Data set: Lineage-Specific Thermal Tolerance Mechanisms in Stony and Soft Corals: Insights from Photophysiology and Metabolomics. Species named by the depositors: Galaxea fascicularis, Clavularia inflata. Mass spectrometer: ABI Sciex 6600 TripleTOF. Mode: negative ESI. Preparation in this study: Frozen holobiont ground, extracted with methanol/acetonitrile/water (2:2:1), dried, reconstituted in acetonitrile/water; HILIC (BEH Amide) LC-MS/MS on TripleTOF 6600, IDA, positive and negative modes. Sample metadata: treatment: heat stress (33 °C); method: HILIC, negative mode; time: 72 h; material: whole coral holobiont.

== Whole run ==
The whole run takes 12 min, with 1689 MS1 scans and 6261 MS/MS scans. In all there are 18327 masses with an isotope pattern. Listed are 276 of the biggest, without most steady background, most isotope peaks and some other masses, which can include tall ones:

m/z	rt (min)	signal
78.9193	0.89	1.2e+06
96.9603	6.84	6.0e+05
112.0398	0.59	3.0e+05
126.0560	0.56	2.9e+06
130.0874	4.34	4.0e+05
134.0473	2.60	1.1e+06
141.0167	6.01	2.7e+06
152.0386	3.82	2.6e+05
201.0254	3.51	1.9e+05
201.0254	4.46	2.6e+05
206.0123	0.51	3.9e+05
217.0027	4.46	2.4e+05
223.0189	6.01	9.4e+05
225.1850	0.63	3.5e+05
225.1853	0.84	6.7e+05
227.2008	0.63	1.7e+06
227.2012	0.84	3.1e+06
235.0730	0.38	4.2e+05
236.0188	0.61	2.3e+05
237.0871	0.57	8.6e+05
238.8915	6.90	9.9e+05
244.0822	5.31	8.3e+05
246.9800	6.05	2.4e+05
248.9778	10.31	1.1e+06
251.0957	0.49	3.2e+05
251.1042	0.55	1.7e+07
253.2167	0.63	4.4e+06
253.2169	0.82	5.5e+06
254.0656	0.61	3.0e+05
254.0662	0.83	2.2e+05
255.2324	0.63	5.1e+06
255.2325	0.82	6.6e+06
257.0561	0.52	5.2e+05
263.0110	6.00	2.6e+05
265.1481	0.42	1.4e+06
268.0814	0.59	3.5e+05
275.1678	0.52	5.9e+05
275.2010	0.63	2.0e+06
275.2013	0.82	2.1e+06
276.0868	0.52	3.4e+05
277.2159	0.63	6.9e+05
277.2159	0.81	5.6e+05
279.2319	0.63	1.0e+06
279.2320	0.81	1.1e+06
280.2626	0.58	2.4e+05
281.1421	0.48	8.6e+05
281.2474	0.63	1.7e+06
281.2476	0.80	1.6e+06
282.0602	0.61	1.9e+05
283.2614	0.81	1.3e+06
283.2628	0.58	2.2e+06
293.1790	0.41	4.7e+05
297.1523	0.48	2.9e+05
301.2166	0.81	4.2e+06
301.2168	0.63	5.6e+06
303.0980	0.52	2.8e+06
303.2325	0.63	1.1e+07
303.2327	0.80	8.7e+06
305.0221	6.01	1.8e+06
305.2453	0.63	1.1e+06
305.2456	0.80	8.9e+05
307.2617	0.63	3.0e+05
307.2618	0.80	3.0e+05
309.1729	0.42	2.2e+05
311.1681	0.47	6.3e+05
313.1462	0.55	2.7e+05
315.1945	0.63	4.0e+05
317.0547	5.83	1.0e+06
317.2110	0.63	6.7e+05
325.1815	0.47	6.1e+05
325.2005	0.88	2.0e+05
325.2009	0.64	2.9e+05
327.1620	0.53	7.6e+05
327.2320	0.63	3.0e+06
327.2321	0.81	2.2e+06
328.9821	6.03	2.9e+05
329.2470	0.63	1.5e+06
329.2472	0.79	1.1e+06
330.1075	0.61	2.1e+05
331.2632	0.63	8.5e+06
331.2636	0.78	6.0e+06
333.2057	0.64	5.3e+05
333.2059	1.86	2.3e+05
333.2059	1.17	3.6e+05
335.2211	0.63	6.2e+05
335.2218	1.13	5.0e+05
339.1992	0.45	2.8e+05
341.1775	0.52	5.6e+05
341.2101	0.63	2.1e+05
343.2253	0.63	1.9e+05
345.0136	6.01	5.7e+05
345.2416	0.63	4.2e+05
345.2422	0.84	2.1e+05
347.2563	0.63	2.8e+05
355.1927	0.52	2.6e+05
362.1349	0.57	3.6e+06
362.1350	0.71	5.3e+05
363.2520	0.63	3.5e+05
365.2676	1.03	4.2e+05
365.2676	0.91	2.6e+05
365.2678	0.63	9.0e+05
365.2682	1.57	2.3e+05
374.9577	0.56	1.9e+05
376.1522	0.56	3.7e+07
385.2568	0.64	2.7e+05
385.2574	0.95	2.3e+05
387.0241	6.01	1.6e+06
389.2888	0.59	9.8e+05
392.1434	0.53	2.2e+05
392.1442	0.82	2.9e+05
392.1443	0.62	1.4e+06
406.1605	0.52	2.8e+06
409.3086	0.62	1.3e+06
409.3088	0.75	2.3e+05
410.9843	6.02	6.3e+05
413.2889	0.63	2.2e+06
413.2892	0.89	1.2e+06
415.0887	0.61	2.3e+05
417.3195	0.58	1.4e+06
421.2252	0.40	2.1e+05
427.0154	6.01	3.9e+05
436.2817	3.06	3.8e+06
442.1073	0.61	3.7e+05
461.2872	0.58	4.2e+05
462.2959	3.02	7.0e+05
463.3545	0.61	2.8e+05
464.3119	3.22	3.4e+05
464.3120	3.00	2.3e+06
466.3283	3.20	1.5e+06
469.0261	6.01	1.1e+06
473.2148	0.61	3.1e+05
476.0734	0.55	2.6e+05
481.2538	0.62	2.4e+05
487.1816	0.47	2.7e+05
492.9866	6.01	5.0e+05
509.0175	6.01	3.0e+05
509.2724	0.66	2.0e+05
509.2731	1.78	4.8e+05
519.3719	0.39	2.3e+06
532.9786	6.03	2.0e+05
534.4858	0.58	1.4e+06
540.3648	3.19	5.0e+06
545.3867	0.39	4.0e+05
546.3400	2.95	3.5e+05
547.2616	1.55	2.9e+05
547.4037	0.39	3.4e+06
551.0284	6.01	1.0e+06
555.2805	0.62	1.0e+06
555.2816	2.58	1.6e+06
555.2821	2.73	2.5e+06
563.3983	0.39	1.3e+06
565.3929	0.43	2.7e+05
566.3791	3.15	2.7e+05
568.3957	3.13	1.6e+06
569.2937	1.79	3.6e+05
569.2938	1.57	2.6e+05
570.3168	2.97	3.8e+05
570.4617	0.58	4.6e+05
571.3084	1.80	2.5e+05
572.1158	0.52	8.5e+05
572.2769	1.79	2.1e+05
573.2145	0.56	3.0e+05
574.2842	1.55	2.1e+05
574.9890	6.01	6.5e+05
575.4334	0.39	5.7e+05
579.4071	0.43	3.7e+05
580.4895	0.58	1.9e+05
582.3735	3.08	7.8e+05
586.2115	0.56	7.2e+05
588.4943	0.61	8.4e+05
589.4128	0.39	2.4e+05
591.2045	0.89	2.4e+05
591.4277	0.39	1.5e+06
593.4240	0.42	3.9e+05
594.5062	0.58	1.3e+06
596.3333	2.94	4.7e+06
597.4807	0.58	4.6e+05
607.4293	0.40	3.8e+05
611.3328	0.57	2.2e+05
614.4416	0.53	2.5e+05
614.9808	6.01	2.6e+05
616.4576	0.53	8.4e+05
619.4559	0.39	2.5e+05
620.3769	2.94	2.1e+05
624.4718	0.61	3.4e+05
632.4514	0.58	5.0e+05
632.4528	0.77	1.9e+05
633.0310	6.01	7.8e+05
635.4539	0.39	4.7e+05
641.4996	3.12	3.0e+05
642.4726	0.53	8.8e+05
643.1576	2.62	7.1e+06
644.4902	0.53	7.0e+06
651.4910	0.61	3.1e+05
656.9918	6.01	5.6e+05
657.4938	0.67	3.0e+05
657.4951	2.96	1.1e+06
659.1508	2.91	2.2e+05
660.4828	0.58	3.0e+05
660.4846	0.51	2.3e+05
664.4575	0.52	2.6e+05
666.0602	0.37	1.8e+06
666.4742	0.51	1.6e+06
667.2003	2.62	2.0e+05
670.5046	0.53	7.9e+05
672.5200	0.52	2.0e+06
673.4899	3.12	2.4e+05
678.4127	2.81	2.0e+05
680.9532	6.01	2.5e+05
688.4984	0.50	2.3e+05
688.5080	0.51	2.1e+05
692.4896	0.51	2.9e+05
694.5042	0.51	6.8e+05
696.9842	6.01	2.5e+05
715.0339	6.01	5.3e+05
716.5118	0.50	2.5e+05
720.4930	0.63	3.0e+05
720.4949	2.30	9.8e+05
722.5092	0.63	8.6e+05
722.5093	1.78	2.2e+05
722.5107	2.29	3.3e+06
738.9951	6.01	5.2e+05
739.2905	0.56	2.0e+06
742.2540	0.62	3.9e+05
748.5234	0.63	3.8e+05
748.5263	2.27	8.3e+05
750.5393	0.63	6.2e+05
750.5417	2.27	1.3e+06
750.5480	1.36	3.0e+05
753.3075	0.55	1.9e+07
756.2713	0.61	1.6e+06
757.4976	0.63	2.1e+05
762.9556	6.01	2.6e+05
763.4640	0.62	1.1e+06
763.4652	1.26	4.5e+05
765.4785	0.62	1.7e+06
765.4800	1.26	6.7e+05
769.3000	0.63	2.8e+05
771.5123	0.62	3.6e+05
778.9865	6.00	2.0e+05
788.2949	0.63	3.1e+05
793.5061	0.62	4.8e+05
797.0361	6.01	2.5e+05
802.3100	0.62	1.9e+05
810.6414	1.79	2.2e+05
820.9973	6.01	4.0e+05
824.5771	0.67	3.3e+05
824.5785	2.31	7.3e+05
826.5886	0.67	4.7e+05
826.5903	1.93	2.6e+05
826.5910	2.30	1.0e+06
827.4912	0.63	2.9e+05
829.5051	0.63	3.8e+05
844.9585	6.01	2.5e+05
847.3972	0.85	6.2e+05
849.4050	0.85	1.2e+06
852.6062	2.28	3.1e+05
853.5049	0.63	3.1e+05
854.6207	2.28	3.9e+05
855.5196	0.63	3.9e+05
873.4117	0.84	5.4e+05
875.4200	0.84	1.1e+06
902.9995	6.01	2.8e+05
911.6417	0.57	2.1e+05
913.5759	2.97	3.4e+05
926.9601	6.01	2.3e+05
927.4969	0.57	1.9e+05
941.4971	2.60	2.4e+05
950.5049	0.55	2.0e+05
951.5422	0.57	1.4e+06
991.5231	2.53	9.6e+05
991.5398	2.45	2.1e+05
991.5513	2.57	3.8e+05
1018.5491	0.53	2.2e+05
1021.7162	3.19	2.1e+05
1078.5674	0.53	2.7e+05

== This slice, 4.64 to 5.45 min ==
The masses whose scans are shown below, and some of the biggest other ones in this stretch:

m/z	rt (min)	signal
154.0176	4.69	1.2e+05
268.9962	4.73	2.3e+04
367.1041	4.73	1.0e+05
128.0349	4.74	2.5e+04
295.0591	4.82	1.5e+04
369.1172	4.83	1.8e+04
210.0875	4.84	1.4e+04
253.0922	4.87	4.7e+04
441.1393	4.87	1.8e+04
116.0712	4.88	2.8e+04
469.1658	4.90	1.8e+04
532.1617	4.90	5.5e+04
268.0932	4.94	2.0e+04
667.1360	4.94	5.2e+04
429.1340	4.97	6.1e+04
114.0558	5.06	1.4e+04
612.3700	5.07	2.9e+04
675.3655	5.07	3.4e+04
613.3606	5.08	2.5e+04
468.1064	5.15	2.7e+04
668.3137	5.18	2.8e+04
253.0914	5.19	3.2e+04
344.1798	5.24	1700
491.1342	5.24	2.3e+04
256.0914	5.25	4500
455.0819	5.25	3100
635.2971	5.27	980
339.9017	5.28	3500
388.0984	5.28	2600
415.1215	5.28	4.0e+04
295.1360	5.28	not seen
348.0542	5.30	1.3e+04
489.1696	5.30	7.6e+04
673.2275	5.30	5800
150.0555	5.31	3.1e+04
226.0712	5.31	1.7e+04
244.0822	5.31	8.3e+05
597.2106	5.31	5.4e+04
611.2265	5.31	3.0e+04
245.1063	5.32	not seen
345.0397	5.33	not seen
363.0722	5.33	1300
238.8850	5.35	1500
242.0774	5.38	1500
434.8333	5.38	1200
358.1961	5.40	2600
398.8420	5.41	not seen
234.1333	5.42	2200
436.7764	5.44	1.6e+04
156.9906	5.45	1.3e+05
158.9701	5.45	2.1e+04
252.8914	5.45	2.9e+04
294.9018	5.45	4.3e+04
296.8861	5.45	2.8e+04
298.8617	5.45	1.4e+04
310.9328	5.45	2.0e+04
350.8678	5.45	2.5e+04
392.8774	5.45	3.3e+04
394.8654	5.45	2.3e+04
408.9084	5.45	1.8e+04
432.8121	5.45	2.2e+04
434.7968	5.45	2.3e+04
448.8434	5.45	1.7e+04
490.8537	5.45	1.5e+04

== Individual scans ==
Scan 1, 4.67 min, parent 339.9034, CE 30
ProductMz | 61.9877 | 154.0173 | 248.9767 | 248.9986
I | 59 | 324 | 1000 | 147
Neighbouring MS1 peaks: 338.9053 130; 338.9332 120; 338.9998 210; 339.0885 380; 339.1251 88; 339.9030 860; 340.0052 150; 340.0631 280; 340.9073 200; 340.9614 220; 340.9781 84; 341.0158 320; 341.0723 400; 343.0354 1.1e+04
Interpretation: Reads as inorganic or metal-containing ion. A better scan would help confirm this.

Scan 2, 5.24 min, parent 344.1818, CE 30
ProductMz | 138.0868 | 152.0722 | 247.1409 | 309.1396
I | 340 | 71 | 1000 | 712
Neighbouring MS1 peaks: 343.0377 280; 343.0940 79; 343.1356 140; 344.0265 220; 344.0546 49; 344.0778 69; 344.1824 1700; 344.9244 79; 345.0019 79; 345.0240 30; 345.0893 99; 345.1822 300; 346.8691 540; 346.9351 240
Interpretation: Composition C15H26N3O6-; not identified further. A better scan would help confirm this. Much of the strong signal is not assigned to this ion.

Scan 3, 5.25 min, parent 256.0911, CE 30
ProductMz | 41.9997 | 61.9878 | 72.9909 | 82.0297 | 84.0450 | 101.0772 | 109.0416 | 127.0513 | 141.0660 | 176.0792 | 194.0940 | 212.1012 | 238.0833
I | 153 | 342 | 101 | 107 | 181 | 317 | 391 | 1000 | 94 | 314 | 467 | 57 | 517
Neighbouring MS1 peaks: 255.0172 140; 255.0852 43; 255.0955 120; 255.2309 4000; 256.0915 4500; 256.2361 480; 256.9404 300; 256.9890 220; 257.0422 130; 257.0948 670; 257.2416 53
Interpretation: By mass alone: 141.0660 C6H9N2O2-, 84.0450 C4H6NO-, 82.0297 C4H4NO-.

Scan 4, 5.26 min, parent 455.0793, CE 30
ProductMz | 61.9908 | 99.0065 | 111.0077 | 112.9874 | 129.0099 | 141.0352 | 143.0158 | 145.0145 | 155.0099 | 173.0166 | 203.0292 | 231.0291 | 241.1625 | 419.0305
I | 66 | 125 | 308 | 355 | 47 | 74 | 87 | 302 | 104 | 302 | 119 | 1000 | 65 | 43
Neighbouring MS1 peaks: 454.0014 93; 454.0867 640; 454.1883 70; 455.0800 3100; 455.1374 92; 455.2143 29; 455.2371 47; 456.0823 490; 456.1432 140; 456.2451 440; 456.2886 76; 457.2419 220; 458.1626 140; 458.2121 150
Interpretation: By mass alone: 145.0145 C5H5O5-, 111.0077 C5H3O3-.

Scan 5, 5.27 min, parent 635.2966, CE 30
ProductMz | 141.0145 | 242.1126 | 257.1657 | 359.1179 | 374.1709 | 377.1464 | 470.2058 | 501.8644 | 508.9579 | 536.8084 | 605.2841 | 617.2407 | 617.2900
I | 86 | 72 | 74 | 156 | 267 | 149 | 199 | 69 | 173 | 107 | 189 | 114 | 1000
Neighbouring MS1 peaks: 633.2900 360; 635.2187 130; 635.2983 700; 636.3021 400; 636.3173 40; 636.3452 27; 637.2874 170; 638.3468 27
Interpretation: Ranked ion formulas (unconfirmed): C33H43ClF3N4O3-, score 0.11.

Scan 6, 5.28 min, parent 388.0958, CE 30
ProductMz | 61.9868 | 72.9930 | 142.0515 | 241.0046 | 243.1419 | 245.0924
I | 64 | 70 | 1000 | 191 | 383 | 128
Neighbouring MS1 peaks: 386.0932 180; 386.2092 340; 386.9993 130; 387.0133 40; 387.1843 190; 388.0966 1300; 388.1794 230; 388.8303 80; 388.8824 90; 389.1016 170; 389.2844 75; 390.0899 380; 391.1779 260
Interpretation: Likely formula C10H17N3O6 ([M+CF3COO]-, ion C12H17F3N3O8-). This ion alone may not settle the call.

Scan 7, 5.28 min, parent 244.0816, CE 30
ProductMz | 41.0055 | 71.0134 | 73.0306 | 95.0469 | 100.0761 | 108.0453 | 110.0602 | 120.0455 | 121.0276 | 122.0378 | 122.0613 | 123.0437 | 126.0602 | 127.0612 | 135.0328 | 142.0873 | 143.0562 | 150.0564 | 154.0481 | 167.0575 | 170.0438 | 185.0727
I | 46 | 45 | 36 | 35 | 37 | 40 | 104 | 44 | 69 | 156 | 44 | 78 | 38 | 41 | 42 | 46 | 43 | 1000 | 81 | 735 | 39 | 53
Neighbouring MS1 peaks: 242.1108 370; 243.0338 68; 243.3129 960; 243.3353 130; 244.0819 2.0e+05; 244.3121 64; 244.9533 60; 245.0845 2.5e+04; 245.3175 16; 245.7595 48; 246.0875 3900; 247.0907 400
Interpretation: Composition C10H14NO6-; not identified further.

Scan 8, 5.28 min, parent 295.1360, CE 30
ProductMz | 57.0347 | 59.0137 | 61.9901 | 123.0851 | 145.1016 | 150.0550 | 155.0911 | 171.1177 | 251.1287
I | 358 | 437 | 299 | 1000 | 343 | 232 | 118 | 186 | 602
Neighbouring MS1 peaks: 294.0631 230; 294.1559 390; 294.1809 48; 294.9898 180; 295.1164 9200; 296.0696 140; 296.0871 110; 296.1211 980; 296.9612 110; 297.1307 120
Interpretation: By mass alone: 171.1177 C13H15-, 145.1016 C11H13-, 59.0137 C2H3O2-, 57.0347 C3H5O-.

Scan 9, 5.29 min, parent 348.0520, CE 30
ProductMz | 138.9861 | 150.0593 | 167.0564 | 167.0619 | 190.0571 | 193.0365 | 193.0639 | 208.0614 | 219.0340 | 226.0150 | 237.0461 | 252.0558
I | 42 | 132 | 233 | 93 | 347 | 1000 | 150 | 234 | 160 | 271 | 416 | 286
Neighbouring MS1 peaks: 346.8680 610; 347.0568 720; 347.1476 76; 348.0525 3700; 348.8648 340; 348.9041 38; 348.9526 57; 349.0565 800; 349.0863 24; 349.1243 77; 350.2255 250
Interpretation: No confident match or formula.

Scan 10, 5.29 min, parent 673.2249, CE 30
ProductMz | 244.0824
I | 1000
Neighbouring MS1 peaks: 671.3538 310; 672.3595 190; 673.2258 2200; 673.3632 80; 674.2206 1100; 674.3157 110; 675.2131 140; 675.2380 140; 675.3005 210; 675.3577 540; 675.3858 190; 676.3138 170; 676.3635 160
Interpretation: Best ion formula, uncertain: C25H41N2O19-. A better scan would help confirm this.

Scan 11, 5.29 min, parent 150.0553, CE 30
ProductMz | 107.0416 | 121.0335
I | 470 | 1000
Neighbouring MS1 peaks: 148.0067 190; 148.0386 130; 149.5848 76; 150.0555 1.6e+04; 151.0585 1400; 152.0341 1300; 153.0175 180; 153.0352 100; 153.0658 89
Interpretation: Appears at about the same time as scan 7, which has this ion among its fragments, so it may be a piece broken off in the ion source. From this scan alone: Composition C8H8NO2-; not identified further. A better scan would help confirm this. Much of the strong signal is not assigned to this ion.

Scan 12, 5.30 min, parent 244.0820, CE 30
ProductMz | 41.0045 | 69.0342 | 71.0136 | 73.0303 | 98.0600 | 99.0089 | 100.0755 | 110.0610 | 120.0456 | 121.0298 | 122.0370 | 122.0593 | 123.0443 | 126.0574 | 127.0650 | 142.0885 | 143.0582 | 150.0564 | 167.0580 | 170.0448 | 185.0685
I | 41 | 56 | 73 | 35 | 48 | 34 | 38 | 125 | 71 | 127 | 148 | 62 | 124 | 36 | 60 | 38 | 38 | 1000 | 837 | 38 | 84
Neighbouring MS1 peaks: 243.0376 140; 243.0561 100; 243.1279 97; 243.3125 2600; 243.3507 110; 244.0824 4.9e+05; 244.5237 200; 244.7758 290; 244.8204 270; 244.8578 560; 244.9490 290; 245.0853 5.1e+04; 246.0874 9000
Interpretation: Composition C10H14NO6-; not identified further.

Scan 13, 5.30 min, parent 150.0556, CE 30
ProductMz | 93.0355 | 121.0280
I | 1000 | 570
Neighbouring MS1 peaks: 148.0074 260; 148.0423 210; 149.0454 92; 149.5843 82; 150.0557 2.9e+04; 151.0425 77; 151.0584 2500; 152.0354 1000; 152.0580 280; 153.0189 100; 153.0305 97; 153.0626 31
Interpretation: Comes out with scan 7, whose fragments include this mass, so it may be a piece formed before the scan. From this scan alone: Composition C8H8NO2-; not identified further. A better scan would help confirm this.

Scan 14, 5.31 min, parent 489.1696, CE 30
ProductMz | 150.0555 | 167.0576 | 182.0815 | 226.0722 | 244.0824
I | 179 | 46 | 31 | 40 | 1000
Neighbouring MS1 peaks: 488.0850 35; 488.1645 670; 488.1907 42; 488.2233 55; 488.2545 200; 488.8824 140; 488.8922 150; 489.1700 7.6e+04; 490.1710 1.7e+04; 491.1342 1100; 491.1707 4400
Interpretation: The ion at 244.0824 would be the monomer if this is a proton-bound dimer. Ranked ion formulas (unconfirmed): C20H29N2O12-, score 0.35.

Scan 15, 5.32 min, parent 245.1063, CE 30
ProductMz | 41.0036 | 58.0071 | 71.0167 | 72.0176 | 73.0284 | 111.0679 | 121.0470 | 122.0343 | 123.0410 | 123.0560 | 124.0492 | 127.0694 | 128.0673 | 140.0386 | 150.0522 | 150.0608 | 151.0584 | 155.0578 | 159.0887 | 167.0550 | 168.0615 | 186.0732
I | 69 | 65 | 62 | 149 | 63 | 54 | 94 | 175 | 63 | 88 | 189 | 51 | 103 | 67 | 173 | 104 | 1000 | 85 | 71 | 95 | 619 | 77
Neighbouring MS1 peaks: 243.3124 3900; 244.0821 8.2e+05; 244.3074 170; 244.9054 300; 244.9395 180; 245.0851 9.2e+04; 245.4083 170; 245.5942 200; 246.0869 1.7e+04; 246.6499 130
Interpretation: By mass alone: 73.0284 C3H5O2-, 41.0036 C2HO-.

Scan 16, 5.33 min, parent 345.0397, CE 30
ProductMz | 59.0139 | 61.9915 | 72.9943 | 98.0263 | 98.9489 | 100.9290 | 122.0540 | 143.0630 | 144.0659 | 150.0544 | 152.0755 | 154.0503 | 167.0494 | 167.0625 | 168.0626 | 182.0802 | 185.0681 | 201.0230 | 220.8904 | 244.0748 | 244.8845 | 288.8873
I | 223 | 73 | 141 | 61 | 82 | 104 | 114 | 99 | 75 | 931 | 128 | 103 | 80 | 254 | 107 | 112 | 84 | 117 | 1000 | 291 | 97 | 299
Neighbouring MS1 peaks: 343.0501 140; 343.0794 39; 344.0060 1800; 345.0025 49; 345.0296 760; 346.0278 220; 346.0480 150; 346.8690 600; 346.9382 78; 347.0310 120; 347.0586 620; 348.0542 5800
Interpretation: By mass alone: 144.0659 C6H10NO3-, 59.0139 C2H3O2-.

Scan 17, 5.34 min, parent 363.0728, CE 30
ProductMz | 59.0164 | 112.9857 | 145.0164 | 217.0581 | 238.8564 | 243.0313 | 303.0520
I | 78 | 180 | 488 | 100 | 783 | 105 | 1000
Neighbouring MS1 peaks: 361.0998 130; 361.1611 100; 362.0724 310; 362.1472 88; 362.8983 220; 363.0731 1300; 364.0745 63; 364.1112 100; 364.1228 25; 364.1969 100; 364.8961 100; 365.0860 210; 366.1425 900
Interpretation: Best ion formula, uncertain: C17H15O9-. A better scan would help confirm this. Much of the strong signal is not assigned to this ion.

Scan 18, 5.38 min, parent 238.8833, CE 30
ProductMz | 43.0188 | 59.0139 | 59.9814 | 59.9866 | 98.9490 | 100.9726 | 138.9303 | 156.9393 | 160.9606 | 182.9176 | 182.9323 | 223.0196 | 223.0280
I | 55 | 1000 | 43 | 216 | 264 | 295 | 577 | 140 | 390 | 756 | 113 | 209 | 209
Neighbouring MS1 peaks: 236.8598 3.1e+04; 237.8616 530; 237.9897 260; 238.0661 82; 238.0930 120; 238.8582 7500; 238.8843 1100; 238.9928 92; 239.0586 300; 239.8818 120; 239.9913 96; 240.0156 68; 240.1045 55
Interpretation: Reads as inorganic or metal-containing ion. The spectrum may be mixed.

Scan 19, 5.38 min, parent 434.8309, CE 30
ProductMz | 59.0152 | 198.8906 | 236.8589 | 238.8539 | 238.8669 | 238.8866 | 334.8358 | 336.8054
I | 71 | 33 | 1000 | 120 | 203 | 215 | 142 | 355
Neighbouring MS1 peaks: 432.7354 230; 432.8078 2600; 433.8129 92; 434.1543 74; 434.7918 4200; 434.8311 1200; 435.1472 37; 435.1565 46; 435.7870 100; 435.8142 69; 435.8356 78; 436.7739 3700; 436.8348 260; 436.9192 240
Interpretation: Reads as inorganic or metal-containing ion. The spectrum may be mixed.

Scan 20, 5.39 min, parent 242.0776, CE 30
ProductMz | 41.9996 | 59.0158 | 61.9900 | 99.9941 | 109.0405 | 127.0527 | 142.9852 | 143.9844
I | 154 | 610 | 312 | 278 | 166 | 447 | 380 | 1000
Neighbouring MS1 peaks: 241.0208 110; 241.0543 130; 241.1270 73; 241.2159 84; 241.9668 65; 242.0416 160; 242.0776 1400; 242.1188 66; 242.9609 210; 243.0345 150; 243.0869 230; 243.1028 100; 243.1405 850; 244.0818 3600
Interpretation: Best ion formula, uncertain: C9H12N3O5-. A better scan would help confirm this.

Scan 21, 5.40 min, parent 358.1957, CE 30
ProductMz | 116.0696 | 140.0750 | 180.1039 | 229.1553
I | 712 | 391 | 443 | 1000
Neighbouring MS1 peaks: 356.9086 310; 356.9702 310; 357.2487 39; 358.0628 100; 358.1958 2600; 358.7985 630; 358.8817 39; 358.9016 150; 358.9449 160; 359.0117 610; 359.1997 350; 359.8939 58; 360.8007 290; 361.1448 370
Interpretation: Composition C16H28N3O6-; not identified further. A better scan would help confirm this.

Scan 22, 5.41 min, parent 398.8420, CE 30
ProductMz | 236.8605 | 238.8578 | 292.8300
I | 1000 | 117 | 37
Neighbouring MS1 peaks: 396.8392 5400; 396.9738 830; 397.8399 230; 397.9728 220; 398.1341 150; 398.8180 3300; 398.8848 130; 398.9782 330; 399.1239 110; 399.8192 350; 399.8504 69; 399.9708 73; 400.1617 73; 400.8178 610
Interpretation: Reads as inorganic or metal-containing ion.

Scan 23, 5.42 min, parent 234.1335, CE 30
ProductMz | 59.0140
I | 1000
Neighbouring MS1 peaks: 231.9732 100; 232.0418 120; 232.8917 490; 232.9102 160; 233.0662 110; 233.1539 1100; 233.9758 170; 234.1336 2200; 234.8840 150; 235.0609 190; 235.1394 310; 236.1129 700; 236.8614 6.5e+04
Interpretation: Likely formula C10H21NO5 ([M-H]-, ion C10H20NO5-). A better scan would help confirm this.

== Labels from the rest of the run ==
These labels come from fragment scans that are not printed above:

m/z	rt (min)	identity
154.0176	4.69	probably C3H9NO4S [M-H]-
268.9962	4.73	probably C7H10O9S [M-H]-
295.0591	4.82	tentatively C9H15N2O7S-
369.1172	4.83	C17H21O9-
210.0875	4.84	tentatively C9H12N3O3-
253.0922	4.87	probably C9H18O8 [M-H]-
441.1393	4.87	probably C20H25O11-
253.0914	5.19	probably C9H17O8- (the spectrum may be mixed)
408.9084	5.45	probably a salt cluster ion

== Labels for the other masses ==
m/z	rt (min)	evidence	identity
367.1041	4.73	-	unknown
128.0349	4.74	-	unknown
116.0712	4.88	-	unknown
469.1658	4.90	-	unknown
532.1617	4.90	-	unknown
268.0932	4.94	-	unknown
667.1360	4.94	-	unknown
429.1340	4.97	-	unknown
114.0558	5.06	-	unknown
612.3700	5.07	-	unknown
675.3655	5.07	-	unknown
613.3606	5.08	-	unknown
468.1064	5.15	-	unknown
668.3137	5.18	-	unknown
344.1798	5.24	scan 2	probably C15H26N3O6- (the spectrum may be mixed)
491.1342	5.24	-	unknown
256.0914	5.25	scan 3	unknown
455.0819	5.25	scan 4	unknown
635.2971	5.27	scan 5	unknown
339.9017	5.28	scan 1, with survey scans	probably an isotope peak of 337.9035
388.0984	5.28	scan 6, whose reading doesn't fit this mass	unknown
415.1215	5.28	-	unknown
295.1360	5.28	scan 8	unknown
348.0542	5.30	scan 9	unknown
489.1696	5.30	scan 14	unknown
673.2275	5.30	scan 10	tentatively C25H41N2O19-
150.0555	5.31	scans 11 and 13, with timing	C8H8NO2-, probably an in-source fragment of the molecule that gives 244.0822 (C10H14NO6-)
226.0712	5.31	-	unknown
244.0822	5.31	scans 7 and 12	C10H14NO6-
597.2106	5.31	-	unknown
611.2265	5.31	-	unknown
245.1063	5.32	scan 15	unknown
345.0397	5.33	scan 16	unknown
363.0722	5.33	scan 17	tentatively C17H15O9- (the spectrum may be mixed)
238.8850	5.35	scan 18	probably an inorganic or metal-containing ion
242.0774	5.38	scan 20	tentatively C9H12N3O5-
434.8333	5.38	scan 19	probably an inorganic or metal-containing ion
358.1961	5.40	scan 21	probably C16H28N3O6-
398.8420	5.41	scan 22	probably an inorganic or metal-containing ion (not in the survey scan, so doubtful)
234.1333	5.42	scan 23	probably C10H21NO5 [M-H]-
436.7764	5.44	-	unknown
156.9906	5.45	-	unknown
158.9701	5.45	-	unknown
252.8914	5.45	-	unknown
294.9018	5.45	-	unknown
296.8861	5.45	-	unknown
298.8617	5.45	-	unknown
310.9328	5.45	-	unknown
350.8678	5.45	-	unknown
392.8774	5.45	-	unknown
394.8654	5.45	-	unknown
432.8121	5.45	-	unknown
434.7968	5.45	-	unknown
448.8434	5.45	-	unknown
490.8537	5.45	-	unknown